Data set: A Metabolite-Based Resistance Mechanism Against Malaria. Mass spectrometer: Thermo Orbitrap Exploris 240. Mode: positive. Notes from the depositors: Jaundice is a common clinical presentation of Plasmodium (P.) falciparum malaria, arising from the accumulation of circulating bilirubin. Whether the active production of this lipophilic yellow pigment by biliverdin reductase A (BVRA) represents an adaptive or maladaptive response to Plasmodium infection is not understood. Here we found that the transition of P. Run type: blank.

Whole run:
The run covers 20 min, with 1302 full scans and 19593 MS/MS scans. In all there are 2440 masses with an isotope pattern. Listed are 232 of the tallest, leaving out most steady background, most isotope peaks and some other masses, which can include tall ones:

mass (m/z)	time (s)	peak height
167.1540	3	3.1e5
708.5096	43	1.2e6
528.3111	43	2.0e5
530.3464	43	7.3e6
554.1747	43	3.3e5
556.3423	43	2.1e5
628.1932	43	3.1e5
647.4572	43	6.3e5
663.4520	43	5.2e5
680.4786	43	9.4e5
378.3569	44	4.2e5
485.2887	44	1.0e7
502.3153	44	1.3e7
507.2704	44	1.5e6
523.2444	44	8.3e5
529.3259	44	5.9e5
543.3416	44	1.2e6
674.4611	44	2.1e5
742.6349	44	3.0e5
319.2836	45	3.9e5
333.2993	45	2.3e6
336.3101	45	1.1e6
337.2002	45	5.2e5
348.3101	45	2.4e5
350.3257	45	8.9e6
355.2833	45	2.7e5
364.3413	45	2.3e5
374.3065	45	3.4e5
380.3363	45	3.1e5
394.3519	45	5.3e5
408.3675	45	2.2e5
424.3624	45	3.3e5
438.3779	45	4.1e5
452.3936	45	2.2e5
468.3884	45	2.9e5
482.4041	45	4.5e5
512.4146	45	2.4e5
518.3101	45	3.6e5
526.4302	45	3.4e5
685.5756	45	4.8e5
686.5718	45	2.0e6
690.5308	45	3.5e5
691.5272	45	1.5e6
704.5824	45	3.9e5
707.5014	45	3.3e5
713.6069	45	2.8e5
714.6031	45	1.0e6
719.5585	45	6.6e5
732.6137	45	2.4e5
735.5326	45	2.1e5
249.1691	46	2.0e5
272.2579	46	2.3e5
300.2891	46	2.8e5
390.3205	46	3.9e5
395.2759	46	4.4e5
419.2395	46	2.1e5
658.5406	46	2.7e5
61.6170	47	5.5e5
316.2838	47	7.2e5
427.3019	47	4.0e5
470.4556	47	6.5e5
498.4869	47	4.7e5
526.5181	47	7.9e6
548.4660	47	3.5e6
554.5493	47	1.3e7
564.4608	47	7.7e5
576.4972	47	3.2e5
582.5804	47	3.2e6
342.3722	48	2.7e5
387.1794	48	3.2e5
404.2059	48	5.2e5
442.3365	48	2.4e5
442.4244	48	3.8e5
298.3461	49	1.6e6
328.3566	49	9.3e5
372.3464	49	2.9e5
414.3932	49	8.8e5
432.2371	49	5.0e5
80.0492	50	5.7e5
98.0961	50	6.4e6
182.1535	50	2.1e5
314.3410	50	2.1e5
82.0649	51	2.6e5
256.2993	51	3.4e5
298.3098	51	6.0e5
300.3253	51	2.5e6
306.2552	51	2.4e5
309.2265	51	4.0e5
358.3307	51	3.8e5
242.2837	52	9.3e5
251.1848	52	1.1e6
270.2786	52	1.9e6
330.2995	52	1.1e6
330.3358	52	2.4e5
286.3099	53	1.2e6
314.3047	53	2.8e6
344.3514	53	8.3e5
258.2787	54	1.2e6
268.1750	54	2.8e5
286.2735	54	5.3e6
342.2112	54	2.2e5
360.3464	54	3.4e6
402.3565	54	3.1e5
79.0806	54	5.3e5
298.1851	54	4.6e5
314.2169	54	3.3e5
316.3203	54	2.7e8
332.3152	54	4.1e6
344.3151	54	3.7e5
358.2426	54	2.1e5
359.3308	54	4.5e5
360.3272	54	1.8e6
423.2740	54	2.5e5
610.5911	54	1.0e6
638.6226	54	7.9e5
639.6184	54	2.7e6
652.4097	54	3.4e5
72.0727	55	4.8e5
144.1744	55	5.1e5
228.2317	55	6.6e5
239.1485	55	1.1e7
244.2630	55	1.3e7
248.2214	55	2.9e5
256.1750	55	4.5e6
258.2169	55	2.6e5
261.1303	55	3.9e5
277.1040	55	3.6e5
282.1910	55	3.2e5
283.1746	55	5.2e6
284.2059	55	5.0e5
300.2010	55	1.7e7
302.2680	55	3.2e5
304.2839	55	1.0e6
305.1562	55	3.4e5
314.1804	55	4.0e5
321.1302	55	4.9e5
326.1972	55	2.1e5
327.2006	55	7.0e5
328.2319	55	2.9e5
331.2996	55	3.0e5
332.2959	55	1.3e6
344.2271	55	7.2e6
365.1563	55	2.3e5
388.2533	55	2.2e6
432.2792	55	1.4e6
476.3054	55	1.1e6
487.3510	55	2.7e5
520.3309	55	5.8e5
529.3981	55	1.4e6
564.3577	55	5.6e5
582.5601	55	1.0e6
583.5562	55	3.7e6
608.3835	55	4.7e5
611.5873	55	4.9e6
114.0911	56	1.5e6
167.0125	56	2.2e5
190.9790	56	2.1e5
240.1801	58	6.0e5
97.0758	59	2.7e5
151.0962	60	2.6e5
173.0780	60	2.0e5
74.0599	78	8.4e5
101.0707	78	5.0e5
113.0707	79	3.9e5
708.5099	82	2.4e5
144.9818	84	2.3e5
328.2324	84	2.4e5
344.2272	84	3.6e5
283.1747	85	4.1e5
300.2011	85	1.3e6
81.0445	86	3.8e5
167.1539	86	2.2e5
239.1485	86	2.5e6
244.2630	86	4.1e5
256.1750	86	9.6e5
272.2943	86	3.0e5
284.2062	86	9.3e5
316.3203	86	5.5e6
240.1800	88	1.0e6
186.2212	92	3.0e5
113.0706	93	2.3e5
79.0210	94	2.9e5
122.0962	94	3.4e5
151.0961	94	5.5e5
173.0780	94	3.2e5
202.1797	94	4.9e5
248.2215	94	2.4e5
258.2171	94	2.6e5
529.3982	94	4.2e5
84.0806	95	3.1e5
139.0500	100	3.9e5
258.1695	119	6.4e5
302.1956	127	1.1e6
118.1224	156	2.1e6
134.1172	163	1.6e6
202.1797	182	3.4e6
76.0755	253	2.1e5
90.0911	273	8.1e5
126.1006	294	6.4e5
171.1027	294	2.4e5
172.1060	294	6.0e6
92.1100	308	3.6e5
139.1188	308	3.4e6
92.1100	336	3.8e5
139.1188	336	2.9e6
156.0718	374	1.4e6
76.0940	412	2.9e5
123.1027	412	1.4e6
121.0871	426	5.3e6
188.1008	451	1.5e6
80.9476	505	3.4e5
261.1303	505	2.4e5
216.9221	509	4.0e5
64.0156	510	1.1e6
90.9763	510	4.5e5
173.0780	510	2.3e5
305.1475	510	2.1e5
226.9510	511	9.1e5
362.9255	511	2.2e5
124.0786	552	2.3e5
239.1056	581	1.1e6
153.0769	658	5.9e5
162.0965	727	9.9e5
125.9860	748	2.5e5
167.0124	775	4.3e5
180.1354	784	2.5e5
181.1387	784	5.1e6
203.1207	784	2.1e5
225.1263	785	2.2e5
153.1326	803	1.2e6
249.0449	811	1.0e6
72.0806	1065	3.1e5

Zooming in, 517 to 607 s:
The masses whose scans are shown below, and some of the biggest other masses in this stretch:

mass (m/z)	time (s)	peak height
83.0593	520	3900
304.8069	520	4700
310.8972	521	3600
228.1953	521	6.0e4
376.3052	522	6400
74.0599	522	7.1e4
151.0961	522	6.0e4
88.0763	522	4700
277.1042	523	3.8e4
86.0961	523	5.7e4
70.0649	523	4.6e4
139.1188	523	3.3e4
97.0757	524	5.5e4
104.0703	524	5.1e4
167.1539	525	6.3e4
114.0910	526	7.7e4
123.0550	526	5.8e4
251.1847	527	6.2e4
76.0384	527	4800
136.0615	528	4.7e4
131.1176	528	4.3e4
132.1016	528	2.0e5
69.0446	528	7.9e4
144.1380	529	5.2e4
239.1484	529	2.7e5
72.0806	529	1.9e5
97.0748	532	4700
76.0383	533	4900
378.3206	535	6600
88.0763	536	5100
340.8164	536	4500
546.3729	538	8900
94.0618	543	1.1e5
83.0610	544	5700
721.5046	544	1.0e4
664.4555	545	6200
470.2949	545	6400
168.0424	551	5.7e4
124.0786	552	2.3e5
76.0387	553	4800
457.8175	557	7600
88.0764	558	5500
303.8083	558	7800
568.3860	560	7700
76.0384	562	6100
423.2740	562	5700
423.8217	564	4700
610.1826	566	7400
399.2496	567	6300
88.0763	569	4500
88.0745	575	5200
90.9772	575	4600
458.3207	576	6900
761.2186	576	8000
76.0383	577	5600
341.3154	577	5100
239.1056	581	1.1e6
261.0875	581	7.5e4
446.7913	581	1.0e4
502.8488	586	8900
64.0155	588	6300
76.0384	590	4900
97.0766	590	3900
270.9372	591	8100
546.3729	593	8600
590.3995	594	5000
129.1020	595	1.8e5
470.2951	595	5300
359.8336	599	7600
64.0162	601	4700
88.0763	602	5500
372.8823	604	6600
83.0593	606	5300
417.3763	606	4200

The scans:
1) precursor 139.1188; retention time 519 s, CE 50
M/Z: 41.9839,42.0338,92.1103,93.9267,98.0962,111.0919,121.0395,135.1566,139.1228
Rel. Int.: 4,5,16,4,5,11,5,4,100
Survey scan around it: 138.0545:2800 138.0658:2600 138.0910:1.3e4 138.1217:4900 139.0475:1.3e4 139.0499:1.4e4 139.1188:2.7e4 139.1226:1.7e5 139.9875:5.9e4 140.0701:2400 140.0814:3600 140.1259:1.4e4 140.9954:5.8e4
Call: Formula: undetermined. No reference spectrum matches. The spectrum may be mixed.

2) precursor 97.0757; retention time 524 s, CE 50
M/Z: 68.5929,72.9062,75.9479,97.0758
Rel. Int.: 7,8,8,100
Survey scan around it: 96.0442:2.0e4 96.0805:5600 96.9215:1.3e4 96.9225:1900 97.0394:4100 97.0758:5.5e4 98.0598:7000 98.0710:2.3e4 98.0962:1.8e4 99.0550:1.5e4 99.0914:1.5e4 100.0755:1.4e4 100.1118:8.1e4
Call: Ion formula C5H9N2+; adduct and structure open. A better scan would help confirm this.

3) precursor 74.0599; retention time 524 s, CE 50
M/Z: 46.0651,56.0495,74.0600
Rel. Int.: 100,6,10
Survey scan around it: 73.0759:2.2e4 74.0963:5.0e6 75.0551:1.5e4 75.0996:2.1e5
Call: Tentatively Dimethylformamide, CN(C)C=O (C3H7NO, [M+H]+). Estimated probability 0.53. The spectrum may be mixed.
Fragment ions:
- 46.0651 C2H8N+
- 56.0495 C3H6N+
- 74.0600 C3H8NO+ precursor
Candidates for C3H7NO [M+H]+, with the chance of each:
- Dimethylformamide, CN(C)C=O 0.53
- N-Methylacetamide, CNC(C)=O 0.13
- Aminoacetone, CC(=O)CN 0.04
- Propanamide, CCC(N)=O 0.03
- other 0.27

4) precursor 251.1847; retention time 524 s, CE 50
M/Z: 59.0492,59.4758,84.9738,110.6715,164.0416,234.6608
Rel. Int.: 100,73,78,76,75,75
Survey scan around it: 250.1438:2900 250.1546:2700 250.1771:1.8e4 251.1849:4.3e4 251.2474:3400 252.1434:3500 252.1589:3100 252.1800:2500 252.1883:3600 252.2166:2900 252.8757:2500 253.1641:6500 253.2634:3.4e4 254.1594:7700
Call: Tentative composition C12H27O5+. A better scan would help confirm this. Much of the strong signal is not assigned to this ion.

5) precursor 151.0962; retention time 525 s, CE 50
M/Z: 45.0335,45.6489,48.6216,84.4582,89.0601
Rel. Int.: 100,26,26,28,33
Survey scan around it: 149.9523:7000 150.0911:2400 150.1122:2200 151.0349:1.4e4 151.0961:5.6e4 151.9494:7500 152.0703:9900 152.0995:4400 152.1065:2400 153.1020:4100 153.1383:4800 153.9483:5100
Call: C6H15O4+; most likely C6H14O4 as [M+H]+. No structure assigned. Estimated probability 0.99. Class: Organooxygen compounds.
Fragment ions:
- 45.0335 C2H5O+
- 89.0601 C4H9O2+
Candidates for C6H14O4 [M+H]+, with the chance of each:
- Triethylene glycol, OCCOCCOCCO 0.38
- 1-[1-(1-hydroxyethoxy)ethoxy]ethanol, CC(O)OC(C)OC(C)O 0.05
- other 0.57

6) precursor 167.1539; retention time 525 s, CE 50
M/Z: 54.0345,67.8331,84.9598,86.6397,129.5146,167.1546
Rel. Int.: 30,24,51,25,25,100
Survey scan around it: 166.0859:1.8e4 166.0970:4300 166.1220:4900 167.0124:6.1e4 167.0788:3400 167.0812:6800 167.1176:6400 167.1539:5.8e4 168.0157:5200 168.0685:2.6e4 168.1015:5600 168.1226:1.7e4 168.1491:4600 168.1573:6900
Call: Ion formula C10H19N2+; adduct and structure open. A better scan would help confirm this. The spectrum may be mixed.

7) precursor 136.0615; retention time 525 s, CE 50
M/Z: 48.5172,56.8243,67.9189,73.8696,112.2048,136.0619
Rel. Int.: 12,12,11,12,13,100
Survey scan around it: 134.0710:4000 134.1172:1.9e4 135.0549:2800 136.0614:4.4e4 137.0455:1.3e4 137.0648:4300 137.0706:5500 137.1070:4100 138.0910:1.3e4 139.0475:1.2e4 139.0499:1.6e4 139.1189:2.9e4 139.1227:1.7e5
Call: Tentative composition C5H6N5+. A better scan would help confirm this.

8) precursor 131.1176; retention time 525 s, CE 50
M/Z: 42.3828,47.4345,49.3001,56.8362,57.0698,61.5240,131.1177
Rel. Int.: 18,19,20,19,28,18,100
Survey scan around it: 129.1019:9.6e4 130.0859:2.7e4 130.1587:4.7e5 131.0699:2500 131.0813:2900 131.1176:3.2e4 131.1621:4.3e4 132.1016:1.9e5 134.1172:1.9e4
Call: Ion formula C6H15N2O+; adduct and structure open. A better scan would help confirm this. The spectrum may be mixed.

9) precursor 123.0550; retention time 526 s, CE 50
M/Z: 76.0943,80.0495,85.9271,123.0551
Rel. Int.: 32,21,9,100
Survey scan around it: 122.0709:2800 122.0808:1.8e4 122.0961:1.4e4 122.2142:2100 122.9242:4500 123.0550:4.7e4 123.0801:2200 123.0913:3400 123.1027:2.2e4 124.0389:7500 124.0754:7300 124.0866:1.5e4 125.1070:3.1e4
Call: Ion formula C6H7N2O+; adduct and structure open. A better scan would help confirm this.

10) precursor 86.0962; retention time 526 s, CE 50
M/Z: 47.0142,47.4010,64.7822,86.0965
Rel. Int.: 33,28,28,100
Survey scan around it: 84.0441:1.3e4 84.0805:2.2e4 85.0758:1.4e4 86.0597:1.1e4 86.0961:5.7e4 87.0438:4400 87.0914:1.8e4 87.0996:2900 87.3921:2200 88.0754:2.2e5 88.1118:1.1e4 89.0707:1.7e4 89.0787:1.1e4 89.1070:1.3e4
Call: Ion formula C5H12N+; adduct and structure open. A better scan would help confirm this.

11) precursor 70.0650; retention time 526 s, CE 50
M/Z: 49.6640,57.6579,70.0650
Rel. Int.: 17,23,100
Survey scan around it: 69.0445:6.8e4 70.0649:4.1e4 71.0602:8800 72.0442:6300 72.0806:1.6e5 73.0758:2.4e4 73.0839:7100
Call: Ion formula C4H8N+; adduct and structure open. May be an in-source fragment.

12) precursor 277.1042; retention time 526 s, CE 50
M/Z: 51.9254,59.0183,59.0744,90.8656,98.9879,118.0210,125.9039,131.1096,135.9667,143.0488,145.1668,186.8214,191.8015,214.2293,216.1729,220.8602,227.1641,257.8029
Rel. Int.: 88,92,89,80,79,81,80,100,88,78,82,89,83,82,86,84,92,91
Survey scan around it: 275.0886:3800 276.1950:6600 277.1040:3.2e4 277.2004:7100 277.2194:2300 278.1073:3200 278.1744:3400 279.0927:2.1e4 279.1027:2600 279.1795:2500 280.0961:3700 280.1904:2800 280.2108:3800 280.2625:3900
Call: Ion formula C10H22KO6+; adduct and structure open. This ion alone may not settle the call. Much of the strong signal is not assigned to this ion.

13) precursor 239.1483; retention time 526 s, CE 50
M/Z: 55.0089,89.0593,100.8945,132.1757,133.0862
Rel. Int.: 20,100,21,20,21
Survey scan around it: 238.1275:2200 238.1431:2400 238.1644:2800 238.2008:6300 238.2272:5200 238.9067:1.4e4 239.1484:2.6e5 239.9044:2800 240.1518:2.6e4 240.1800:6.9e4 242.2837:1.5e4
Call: C10H23O6+; most likely C10H22O6 as [M+H]+. No structure assigned. Estimated probability 0.89.
Fragment ions:
- 89.0593 C4H9O2+
- 133.0862 C6H13O3+
Candidates for C10H22O6 [M+H]+, with the chance of each:
- pentaethylene glycol, OCCOCCOCCOCCOCCO 0.38
- other 0.62

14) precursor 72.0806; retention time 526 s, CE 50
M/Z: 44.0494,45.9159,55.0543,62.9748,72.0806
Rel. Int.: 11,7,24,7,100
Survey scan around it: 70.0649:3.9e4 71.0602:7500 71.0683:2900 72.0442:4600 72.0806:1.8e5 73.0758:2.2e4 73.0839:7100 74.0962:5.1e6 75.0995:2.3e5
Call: C4H10N+; most likely C4H9N as [M+H]+. No structure assigned. Estimated probability 0.88.
Fragment ions:
- 44.0494 C2H6N+
- 55.0543 C4H7+
- 72.0806 C4H10N+ precursor
Candidates for C4H9N [M+H]+, with the chance of each:
- Pyrrolidine, C1CCNC1 0.13
- other 0.87

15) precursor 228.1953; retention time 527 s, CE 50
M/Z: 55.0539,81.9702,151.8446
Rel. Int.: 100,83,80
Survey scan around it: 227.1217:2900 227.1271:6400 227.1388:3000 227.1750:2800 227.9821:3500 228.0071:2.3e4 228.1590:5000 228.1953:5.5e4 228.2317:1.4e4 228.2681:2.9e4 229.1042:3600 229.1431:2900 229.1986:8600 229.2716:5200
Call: Tentative composition C13H26NO2+. The spectrum may be mixed.

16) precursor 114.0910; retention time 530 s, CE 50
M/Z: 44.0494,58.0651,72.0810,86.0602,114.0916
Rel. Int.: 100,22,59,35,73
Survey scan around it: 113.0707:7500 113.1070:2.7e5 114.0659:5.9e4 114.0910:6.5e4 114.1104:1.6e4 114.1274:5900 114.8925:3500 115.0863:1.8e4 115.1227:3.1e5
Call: Ion formula C6H12NO+; adduct and structure open. Estimated probability 0.98.
Fragment ions:
- 44.0494 C2H6N+
- 58.0651 C3H8N+
- 72.0810 C4H10N+
- 86.0602 C4H8NO+
- 114.0916 C6H12NO+ precursor

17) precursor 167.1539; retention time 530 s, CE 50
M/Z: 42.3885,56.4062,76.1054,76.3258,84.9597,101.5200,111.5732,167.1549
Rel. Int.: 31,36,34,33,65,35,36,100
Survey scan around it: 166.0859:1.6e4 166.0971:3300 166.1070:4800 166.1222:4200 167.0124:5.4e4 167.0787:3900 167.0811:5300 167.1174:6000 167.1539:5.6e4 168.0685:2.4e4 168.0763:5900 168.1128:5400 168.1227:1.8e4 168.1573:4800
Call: Ion formula C10H19N2+; adduct and structure open. A better scan would help confirm this. Much of the strong signal is not assigned to this ion. The spectrum may be mixed.

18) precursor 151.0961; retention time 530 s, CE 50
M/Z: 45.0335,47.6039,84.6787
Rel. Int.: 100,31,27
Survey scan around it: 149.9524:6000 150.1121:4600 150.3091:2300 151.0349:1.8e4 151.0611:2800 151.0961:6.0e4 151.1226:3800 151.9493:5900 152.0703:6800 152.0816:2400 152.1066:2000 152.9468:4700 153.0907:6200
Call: Tentatively Triethylene glycol, OCCOCCOCCO (C6H14O4, [M+H]+). Estimated probability 0.58. Class: Organooxygen compounds. A better scan would help confirm this.
Fragment ions:
- 45.0335 C2H5O+
Candidates for C6H14O4 [M+H]+, with the chance of each:
- Triethylene glycol, OCCOCCOCCO 0.58
- 1-[1-(1-hydroxyethoxy)ethoxy]ethanol, CC(O)OC(C)OC(C)O 0.05
- other 0.37

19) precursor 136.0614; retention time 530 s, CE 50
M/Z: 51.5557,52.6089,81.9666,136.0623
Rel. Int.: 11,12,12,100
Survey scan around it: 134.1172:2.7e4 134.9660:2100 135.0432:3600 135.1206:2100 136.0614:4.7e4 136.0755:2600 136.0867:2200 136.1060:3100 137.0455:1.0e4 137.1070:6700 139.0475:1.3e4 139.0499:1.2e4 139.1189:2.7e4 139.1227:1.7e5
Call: Ion formula C5H6N5+; adduct and structure open. A better scan would help confirm this.

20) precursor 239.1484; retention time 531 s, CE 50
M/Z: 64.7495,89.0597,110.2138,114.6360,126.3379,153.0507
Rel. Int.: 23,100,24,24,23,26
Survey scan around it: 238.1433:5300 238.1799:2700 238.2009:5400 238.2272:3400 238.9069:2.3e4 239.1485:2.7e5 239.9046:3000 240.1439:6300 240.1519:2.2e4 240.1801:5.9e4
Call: Ion formula C10H23O6+; adduct and structure open. A better scan would help confirm this. Much of the strong signal is not assigned to this ion.

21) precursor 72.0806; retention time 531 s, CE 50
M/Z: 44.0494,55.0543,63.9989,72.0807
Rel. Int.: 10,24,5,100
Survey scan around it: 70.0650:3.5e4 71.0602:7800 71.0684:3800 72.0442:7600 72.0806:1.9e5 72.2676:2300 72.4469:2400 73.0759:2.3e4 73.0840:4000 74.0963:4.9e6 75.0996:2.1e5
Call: C4H10N+; most likely C4H9N as [M+H]+. No structure assigned. Estimated probability 0.90.
Fragment ions:
- 44.0494 C2H6N+
- 55.0543 C4H7+
- 72.0807 C4H10N+ precursor

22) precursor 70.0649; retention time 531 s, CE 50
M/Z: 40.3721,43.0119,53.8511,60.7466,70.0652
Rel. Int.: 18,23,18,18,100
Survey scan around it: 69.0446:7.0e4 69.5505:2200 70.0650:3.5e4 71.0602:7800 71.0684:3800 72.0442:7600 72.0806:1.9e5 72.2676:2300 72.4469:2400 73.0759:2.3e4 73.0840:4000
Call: Ion formula C4H8N+; adduct and structure open. This ion alone may not settle the call.

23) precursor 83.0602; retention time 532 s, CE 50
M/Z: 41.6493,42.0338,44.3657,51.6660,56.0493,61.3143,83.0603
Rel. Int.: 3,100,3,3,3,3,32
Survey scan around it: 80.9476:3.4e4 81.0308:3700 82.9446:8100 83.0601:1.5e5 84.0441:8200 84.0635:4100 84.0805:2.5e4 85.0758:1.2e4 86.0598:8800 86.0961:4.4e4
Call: Ion formula C4H7N2+; adduct and structure open. Estimated probability 0.99.
Fragment ions:
- 42.0338 C2H4N+
- 83.0603 C4H7N2+ precursor

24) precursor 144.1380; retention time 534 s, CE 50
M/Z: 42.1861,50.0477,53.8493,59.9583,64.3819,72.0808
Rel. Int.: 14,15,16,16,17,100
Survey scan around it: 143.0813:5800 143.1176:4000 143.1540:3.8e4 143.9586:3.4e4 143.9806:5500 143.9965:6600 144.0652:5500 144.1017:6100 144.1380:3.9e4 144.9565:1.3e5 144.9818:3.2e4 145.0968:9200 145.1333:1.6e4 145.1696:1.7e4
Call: Ion formula C8H18NO+; adduct and structure open. Estimated probability 0.99. The spectrum may be mixed.
Fragment ions:
- 72.0808 C4H10N+

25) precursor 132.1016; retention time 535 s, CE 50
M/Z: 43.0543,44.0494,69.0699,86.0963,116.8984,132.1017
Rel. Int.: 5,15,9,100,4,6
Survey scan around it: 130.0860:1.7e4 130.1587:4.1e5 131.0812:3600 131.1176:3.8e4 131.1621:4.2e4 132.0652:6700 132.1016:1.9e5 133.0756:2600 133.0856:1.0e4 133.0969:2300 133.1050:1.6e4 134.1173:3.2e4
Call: [M+H]+ of C6H13NO2; probably Leucine, CC(C)CC(N)C(=O)O or a near isomer. Estimated probability 0.82.
Fragment ions:
- 43.0543 C3H7+
- 44.0494 C2H6N+
- 69.0699 C5H9+
- 86.0963 C5H12N+
- 132.1017 C6H14NO2+ precursor

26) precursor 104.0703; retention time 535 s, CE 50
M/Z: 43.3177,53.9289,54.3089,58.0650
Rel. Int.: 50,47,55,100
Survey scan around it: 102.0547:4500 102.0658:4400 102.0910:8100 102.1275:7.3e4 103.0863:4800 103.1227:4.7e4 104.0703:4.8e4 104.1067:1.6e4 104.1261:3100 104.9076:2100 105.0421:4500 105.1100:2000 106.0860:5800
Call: Ion formula C4H10NO2+; adduct and structure open.

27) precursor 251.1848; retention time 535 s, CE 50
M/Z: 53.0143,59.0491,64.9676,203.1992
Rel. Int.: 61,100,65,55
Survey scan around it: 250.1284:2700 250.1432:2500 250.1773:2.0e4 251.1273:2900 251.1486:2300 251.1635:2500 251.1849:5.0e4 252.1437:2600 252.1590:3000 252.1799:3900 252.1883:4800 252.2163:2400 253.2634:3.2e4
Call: Tentative composition C12H27O5+.

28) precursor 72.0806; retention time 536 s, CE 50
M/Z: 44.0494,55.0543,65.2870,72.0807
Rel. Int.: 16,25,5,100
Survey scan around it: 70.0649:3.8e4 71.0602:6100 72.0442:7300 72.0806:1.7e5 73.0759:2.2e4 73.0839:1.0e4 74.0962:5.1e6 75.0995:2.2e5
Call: C4H10N+; most likely C4H9N as [M+H]+. No structure assigned. Estimated probability 0.88.
Fragment ions:
- 44.0494 C2H6N+
- 55.0543 C4H7+
- 72.0807 C4H10N+ precursor
Candidates for C4H9N [M+H]+, with the chance of each:
- Pyrrolidine, C1CCNC1 0.18
- butan-1-imine, CCCC=N 0.03
- other 0.79

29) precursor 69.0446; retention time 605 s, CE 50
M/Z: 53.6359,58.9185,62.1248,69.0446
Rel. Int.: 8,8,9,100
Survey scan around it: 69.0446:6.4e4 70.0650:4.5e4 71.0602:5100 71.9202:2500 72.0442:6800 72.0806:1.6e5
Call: Ion formula C3H5N2+; adduct and structure open. This ion alone may not settle the call.

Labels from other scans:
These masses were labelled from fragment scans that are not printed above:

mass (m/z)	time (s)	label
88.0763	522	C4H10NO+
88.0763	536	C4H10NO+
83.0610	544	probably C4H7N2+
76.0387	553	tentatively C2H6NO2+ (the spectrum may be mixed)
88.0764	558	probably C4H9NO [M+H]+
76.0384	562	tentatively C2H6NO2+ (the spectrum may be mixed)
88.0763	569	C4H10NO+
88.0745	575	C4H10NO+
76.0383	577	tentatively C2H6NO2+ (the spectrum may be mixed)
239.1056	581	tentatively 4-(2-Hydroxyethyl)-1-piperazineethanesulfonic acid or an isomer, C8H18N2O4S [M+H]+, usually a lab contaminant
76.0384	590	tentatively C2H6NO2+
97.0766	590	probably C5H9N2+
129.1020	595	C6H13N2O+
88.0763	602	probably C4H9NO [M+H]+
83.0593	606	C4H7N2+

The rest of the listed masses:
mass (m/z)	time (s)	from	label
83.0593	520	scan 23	C4H7N2+
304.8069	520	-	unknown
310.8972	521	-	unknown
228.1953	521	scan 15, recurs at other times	tentatively C13H26NO2+ (the spectrum may be mixed) (perhaps background, or a peak's tail)
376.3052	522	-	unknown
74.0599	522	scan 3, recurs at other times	tentatively Dimethylformamide, C3H7NO [M+H]+ (the spectrum may be mixed), usually a lab contaminant (perhaps background, or a peak's tail)
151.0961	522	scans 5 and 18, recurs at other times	tentatively Triethylene glycol, C6H14O4 [M+H]+, usually a lab contaminant (perhaps background, or a peak's tail)
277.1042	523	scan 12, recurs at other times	probably C10H22KO6+ (the spectrum may be mixed) (perhaps background, or a peak's tail)
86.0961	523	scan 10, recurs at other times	probably C5H12N+ (perhaps background, or a peak's tail)
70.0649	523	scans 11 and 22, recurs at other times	probably C4H8N+ (perhaps background, or a peak's tail)
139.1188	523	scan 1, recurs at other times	unknown (perhaps background, or a peak's tail)
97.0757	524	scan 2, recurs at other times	probably C5H9N2+ (perhaps background, or a peak's tail)
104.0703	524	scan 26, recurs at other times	probably C4H10NO2+ (perhaps background, or a peak's tail)
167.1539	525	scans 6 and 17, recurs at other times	probably C10H19N2+ (the spectrum may be mixed) (perhaps background, or a peak's tail)
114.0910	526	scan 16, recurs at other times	C6H12NO+ (perhaps background, or a peak's tail)
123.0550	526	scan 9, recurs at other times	probably C6H7N2O+ (perhaps background, or a peak's tail)
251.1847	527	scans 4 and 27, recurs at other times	tentatively C12H27O5+ (the spectrum may be mixed) (perhaps background, or a peak's tail)
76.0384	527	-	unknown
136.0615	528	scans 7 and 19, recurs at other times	tentatively C5H6N5+ (perhaps background, or a peak's tail)
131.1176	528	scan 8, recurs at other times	probably C6H15N2O+ (the spectrum may be mixed) (perhaps background, or a peak's tail)
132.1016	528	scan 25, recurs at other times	likely Leucine or an isomer, C6H13NO2 [M+H]+ (perhaps background, or a peak's tail)
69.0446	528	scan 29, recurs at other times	probably C3H5N2+ (perhaps background, or a peak's tail)
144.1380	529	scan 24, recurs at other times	C8H18NO+ (the spectrum may be mixed) (perhaps background, or a peak's tail)
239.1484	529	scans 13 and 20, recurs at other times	probably C10H22O6 [M+H]+ (perhaps background, or a peak's tail)
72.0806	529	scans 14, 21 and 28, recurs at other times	probably C4H9N [M+H]+ (perhaps background, or a peak's tail)
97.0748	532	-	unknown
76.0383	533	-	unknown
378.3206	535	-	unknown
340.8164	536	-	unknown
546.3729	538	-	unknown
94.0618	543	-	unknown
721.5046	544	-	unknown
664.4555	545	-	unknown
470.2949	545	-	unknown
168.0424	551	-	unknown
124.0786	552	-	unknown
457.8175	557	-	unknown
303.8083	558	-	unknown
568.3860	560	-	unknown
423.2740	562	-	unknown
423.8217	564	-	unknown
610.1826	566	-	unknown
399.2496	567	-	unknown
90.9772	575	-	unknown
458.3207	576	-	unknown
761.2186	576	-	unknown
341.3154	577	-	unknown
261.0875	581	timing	probably [M+Na]+ of the molecule that gives 239.1056 (C8H18N2O4S), usually a lab contaminant
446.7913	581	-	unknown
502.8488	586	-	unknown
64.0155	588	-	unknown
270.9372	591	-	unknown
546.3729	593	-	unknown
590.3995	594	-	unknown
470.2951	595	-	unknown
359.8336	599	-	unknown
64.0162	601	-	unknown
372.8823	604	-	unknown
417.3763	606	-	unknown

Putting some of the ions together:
- At 581 s, 2 masses probably come from one molecule, tentatively 4-(2-Hydroxyethyl)-1-piperazineethanesulfonic acid or an isomer (C8H18N2O4S), usually a lab contaminant: 239.1056 [M+H]+ and 261.0875 [M+Na]+.